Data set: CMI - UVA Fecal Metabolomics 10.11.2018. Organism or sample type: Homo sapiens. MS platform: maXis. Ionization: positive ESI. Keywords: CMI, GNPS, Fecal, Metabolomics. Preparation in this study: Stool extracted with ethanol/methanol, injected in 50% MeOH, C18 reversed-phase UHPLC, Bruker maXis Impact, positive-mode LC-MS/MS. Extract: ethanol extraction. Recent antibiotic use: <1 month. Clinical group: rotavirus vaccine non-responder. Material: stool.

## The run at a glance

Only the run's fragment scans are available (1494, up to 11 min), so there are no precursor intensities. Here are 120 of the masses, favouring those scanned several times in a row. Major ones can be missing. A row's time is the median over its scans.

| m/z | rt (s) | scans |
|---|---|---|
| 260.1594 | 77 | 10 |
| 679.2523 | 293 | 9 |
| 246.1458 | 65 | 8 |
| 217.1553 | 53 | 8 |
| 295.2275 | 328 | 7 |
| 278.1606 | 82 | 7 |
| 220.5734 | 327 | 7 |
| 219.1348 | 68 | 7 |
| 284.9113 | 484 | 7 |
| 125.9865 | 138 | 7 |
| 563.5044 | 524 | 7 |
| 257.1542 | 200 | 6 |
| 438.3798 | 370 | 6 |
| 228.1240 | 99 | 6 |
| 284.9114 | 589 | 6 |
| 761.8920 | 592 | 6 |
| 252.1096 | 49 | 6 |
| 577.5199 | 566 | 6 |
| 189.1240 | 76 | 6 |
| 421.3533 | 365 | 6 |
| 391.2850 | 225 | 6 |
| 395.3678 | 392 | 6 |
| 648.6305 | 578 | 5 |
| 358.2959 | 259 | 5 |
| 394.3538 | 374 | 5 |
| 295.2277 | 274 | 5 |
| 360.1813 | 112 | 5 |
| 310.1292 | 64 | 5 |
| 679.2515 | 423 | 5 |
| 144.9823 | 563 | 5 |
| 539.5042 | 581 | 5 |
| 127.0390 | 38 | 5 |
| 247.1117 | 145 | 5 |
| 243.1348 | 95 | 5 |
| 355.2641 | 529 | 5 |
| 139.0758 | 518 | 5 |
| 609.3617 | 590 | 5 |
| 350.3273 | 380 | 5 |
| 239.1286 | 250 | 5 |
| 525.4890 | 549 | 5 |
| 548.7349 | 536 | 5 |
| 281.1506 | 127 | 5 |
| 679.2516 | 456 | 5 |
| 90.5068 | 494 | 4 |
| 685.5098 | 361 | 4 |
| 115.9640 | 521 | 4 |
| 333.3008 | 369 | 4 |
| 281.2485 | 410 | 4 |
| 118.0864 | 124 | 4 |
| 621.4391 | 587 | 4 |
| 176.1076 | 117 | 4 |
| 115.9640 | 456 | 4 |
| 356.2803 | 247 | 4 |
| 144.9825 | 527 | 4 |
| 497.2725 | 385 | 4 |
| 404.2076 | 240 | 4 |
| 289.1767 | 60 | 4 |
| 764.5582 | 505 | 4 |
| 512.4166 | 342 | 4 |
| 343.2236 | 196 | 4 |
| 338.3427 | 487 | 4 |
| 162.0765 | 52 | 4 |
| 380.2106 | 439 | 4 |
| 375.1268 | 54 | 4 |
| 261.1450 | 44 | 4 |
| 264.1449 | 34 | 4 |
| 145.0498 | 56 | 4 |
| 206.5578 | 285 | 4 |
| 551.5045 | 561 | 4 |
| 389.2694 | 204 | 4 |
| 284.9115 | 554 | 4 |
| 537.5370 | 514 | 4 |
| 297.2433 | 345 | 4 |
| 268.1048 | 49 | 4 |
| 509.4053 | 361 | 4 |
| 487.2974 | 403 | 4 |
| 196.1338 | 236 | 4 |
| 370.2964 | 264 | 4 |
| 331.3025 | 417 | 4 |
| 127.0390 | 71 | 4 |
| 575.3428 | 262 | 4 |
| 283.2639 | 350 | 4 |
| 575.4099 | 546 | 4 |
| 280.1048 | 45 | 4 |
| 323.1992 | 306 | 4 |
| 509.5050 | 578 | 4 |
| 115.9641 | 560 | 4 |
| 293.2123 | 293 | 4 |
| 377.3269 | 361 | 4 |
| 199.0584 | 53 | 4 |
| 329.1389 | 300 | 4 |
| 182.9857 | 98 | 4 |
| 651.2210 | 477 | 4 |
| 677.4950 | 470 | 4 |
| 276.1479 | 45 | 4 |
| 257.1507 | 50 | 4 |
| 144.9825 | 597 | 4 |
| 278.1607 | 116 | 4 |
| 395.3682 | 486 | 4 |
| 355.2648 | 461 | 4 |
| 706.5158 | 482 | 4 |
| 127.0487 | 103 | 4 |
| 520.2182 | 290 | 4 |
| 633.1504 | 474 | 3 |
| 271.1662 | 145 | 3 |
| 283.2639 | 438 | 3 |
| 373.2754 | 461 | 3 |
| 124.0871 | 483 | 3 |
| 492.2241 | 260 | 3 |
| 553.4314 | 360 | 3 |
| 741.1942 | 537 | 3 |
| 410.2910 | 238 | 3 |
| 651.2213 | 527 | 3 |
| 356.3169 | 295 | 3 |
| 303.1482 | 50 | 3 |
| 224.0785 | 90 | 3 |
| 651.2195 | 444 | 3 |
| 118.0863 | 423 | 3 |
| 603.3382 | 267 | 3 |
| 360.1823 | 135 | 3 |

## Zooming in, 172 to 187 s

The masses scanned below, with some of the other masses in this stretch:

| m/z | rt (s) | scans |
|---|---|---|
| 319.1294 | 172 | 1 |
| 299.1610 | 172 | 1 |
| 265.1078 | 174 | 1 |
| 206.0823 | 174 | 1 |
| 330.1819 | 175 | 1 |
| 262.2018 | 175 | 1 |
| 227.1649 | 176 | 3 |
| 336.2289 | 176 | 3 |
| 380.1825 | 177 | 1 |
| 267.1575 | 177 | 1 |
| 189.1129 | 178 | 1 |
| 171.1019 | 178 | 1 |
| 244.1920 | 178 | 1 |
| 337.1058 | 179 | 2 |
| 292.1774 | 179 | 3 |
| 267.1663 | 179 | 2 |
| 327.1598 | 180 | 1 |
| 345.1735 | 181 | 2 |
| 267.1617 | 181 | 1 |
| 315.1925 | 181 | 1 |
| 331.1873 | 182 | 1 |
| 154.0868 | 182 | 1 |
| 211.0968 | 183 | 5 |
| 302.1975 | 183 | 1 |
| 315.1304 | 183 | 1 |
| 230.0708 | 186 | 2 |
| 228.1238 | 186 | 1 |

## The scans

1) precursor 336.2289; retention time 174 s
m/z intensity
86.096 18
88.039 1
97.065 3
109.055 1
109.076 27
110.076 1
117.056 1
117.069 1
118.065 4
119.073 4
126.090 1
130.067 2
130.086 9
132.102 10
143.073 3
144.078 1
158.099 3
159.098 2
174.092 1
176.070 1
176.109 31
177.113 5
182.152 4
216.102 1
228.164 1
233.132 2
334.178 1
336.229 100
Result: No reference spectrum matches. No formula scored well. Fragments with one fitting formula: 132.102 C6H14NO2+, 130.086 C6H12NO2+, 118.065 C8H8N+, 109.076 C6H9N2+, 97.065 C6H9O+, 86.096 C5H12N+.

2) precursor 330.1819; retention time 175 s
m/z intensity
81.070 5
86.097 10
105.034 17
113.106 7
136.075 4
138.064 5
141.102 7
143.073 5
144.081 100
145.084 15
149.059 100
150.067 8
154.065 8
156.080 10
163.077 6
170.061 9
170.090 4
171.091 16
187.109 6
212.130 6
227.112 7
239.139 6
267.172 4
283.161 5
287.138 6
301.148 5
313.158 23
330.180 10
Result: Ion formula probably C18H24N3O3+.
Peaks: 81.070 C6H9+; 86.097 C5H12N+; 105.034 C7H5O+; 136.075 C8H10NO+; 141.102 C7H13N2O+; 144.081 C10H10N+; 149.059 C9H9O2+; 150.067 C7H8N3O+; 154.065 C11H8N+; 156.080 C11H10N+; 170.061 C11H8NO+; 171.091 C11H11N2+; 239.139 C12H19N2O3+ (loss of C6H5N); 287.138 C16H19N2O3+ (loss of C2H5N); 330.180 C18H24N3O3+ precursor

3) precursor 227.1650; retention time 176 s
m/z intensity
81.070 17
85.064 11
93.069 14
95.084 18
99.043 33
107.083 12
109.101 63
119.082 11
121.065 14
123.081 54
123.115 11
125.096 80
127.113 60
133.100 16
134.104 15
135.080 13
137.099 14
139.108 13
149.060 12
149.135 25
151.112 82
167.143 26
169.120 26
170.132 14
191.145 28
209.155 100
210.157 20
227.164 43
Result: C13H23O3+; most likely C13H22O3 as [M+H]+. No structure assigned. A better scan would help confirm this.
Peaks: 81.070 C6H9+; 85.064 C5H9O+; 93.069 C7H9+; 109.101 C8H13+; 121.065 C8H9O+; 123.081 C8H11O+; 125.096 C8H13O+; 127.113 C8H15O+; 151.112 C10H15O+ (loss of C3H8O2); 167.143 C11H19O+ (loss of C2H4O2); 227.164 C13H23O3+ precursor

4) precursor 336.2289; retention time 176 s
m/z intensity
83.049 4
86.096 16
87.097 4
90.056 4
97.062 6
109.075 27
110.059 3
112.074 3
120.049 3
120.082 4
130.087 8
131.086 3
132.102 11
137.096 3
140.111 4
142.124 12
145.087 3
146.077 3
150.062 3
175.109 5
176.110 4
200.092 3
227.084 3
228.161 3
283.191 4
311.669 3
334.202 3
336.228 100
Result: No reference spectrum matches. No formula scored well. Fragments with one fitting formula: 137.096 C9H13O+, 132.102 C6H14NO2+, 131.086 C10H11+, 109.075 C6H9N2+, 86.096 C5H12N+, 83.049 C5H7O+.

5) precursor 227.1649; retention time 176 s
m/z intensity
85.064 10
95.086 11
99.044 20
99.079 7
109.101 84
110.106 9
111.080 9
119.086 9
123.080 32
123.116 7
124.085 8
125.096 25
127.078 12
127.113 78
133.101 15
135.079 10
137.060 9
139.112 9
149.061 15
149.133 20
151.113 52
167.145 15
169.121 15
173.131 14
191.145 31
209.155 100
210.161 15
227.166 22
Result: The ion is C13H23O3+. A better scan would help confirm this.

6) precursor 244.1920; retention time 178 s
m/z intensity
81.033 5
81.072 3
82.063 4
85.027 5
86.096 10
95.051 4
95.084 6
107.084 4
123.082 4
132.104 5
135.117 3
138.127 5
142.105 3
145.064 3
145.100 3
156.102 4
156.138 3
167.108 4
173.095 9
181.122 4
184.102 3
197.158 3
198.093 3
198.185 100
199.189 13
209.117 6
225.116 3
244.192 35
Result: The ion is C13H26NO3+. Class: Carboxylic acids and derivatives.
Peaks: 81.033 C5H5O+; 86.096 C5H12N+; 138.127 C9H16N+; 181.122 C11H17O2+; 198.185 C12H24NO+ (loss of CH2O2); 244.192 C13H26NO3+ precursor

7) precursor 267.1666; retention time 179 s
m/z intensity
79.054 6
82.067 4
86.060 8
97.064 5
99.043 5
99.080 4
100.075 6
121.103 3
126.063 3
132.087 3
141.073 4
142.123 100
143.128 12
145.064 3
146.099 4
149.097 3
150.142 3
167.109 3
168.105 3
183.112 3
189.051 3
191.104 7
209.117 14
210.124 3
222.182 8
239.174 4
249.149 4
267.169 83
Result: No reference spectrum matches. No formula scored well. Fragments with one fitting formula: 100.075 C5H10NO+, 97.064 C6H9O+, 86.060 C4H8NO+.

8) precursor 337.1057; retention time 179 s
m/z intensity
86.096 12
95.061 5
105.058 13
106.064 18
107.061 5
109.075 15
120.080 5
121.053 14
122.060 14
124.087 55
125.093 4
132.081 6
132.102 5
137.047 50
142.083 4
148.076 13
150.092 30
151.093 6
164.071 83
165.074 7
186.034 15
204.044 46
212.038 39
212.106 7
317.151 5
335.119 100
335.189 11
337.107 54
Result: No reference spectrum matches. No formula scored well. Fragments with one fitting formula: 150.092 C9H12NO+, 132.102 C6H14NO2+, 132.081 C9H10N+, 124.087 C6H10N3+, 122.060 C7H8NO+, 109.075 C6H9N2+, 106.064 C7H8N+, 86.096 C5H12N+.

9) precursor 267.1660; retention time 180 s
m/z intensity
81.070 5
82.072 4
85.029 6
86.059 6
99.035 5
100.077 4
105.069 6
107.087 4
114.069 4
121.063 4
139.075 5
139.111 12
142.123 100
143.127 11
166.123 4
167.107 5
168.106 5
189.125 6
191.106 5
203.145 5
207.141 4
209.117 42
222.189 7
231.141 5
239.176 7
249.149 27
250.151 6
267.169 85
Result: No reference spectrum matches. No formula scored well. Fragments with one fitting formula: 142.123 C8H16NO+.

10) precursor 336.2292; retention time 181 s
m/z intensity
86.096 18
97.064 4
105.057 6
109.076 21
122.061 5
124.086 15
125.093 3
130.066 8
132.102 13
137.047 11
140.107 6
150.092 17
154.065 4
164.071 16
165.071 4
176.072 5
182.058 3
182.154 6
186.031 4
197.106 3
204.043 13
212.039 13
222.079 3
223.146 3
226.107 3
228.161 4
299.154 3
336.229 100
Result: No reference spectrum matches. Tentative formulas, best first: C18H30N3O3+, score 0.42. Fragments with one fitting formula: 150.092 C9H12NO+, 140.107 C8H14NO+, 132.102 C6H14NO2+, 124.086 C6H10N3+, 122.061 C7H8NO+, 109.076 C6H9N2+, 86.096 C5H12N+.

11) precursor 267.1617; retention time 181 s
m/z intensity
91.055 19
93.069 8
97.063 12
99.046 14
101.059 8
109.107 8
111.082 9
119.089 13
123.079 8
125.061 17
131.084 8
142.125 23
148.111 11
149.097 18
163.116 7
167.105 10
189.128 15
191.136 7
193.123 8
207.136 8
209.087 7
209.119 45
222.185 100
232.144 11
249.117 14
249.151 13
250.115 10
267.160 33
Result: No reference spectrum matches. No formula scored well. Neutral losses: H2O to 249.151. Fragments with one fitting formula: 93.069 C7H9+, 91.055 C7H7+.

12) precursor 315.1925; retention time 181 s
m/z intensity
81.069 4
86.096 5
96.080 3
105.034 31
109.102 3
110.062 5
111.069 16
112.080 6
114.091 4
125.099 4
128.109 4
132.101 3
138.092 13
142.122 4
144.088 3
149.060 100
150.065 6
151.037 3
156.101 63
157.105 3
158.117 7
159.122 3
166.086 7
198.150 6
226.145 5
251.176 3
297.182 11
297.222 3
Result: Ion formula probably C15H27N2O5+.
Peaks: 81.069 C6H9+; 86.096 C5H12N+; 105.034 C7H5O+; 138.092 C8H12NO+; 142.122 C8H16NO+; 149.060 C9H9O2+; 156.101 C8H14NO2+; 158.117 C8H16NO2+; 166.086 C9H12NO2+; 198.150 C11H20NO2+

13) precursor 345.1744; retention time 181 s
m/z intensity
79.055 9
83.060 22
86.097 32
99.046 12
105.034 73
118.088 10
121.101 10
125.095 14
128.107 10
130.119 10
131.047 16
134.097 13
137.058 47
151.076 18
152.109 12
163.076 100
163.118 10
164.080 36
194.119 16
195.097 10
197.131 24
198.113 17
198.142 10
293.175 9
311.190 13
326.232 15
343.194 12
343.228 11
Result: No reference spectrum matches. No formula scored well. Fragments with one fitting formula: 128.107 C7H14NO+, 121.101 C9H13+.

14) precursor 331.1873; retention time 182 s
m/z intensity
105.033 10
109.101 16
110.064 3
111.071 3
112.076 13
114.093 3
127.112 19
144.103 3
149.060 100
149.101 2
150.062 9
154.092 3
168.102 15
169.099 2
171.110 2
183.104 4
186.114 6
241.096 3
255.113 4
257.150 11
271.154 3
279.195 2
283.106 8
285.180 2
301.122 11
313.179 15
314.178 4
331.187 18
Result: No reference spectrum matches. Tentative formulas, best first: C15H27N2O6+, score 0.92. Top candidate: [M+H]+ of C15H26N2O6. Assuming C15H27N2O6+: assigned ions: 257.150 C12H21N2O4+, 168.102 C9H14NO2+, 149.060 C9H9O2+, 127.112 C8H15O+, 112.076 C6H10NO+, 109.101 C8H13+, 105.033 C7H5O+.

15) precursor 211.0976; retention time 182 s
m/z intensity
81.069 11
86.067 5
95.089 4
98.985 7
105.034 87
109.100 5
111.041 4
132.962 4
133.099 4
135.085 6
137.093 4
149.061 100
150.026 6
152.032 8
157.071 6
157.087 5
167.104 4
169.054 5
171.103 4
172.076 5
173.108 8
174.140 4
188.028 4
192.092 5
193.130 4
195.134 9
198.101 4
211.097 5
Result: Ion formula probably C11H15O4+.

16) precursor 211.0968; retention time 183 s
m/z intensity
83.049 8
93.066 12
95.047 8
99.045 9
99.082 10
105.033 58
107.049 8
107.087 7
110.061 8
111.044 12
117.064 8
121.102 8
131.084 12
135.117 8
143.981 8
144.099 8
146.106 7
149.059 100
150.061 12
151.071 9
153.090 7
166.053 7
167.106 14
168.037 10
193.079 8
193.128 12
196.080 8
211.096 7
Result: C11H15O4+; most likely C11H14O4 as [M+H]+. No structure assigned.
Peaks: 83.049 C5H7O+; 99.045 C5H7O2+; 105.033 C7H5O+; 107.049 C7H7O+; 111.044 C6H7O2+; 121.102 C9H13+ (loss of C2H2O4); 149.059 C9H9O2+ (loss of C2H6O2); 153.090 C9H13O2+ (loss of C2H2O2); 167.106 C10H15O2+ (loss of CO2); 211.096 C11H15O4+ precursor
Chance of each structure for C11H14O4 [M+H]+: 2-(2-Hydroxyethoxy)ethyl benzoate, O=C(OCCOCCO)c1ccccc1: 0.38; not listed: 0.62

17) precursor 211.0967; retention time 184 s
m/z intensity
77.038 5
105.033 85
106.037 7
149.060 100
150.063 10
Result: Likely 2-(2-Hydroxyethoxy)ethyl benzoate, O=C(OCCOCCO)c1ccccc1 (C11H14O4, [M+H]+). Class: Benzene and substituted derivatives.
Peaks: 77.038 C6H5+ phenyl; 105.033 C7H5O+ benzoyl; 149.060 C9H9O2+ (*CCOC(=O)c1ccccc1)
Chance of each structure for C11H14O4 [M+H]+: 2-(2-Hydroxyethoxy)ethyl benzoate, O=C(OCCOCCO)c1ccccc1: 0.76; not listed: 0.24

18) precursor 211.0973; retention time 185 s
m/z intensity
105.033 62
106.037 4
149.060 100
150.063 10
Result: Likely 2-(2-Hydroxyethoxy)ethyl benzoate, O=C(OCCOCCO)c1ccccc1 (C11H14O4, [M+H]+). Class: Benzene and substituted derivatives.
Peaks: 105.033 C7H5O+ benzoyl; 149.060 C9H9O2+ (*CCOC(=O)c1ccccc1)
Chance of each structure for C11H14O4 [M+H]+: 2-(2-Hydroxyethoxy)ethyl benzoate, O=C(OCCOCCO)c1ccccc1: 0.76; not listed: 0.24

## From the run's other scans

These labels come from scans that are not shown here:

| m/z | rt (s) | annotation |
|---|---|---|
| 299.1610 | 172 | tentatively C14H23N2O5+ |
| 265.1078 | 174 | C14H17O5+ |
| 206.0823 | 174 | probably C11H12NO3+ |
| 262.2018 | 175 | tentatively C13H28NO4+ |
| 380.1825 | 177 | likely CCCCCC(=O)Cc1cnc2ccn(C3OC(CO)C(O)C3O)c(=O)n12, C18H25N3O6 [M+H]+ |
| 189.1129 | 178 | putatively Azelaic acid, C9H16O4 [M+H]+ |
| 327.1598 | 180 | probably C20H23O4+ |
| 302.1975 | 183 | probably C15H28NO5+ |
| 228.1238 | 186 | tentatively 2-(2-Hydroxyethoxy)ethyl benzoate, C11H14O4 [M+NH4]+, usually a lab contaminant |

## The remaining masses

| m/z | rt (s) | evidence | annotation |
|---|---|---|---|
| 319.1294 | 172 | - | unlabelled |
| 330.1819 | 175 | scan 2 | tentatively C18H24N3O3+ |
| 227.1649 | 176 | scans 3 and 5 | probably C13H22O3 [M+H]+ |
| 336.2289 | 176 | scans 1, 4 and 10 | unlabelled |
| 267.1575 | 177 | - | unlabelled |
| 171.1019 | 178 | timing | probably [M+H-H2O]+ of the molecule that gives 189.1129 (putatively Azelaic acid) |
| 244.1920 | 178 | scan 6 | C13H26NO3+ |
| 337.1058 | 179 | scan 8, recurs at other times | unlabelled (perhaps background, or a peak's tail) |
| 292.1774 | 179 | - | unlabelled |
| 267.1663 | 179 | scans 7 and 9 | unlabelled |
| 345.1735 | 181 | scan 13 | unlabelled |
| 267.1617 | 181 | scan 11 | unlabelled |
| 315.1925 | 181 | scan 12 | tentatively C15H27N2O5+ |
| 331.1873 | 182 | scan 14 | unlabelled |
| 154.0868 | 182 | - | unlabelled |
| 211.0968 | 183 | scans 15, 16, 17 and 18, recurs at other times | likely 2-(2-Hydroxyethoxy)ethyl benzoate, C11H14O4 [M+H]+, usually a lab contaminant (perhaps background, or a peak's tail) |
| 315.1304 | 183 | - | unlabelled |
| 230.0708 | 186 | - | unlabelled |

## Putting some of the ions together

- At 178 s, 2 masses probably come from one molecule, putatively Azelaic acid (C9H16O4): 189.1129 [M+H]+ and 171.1019 [M+H-H2O]+.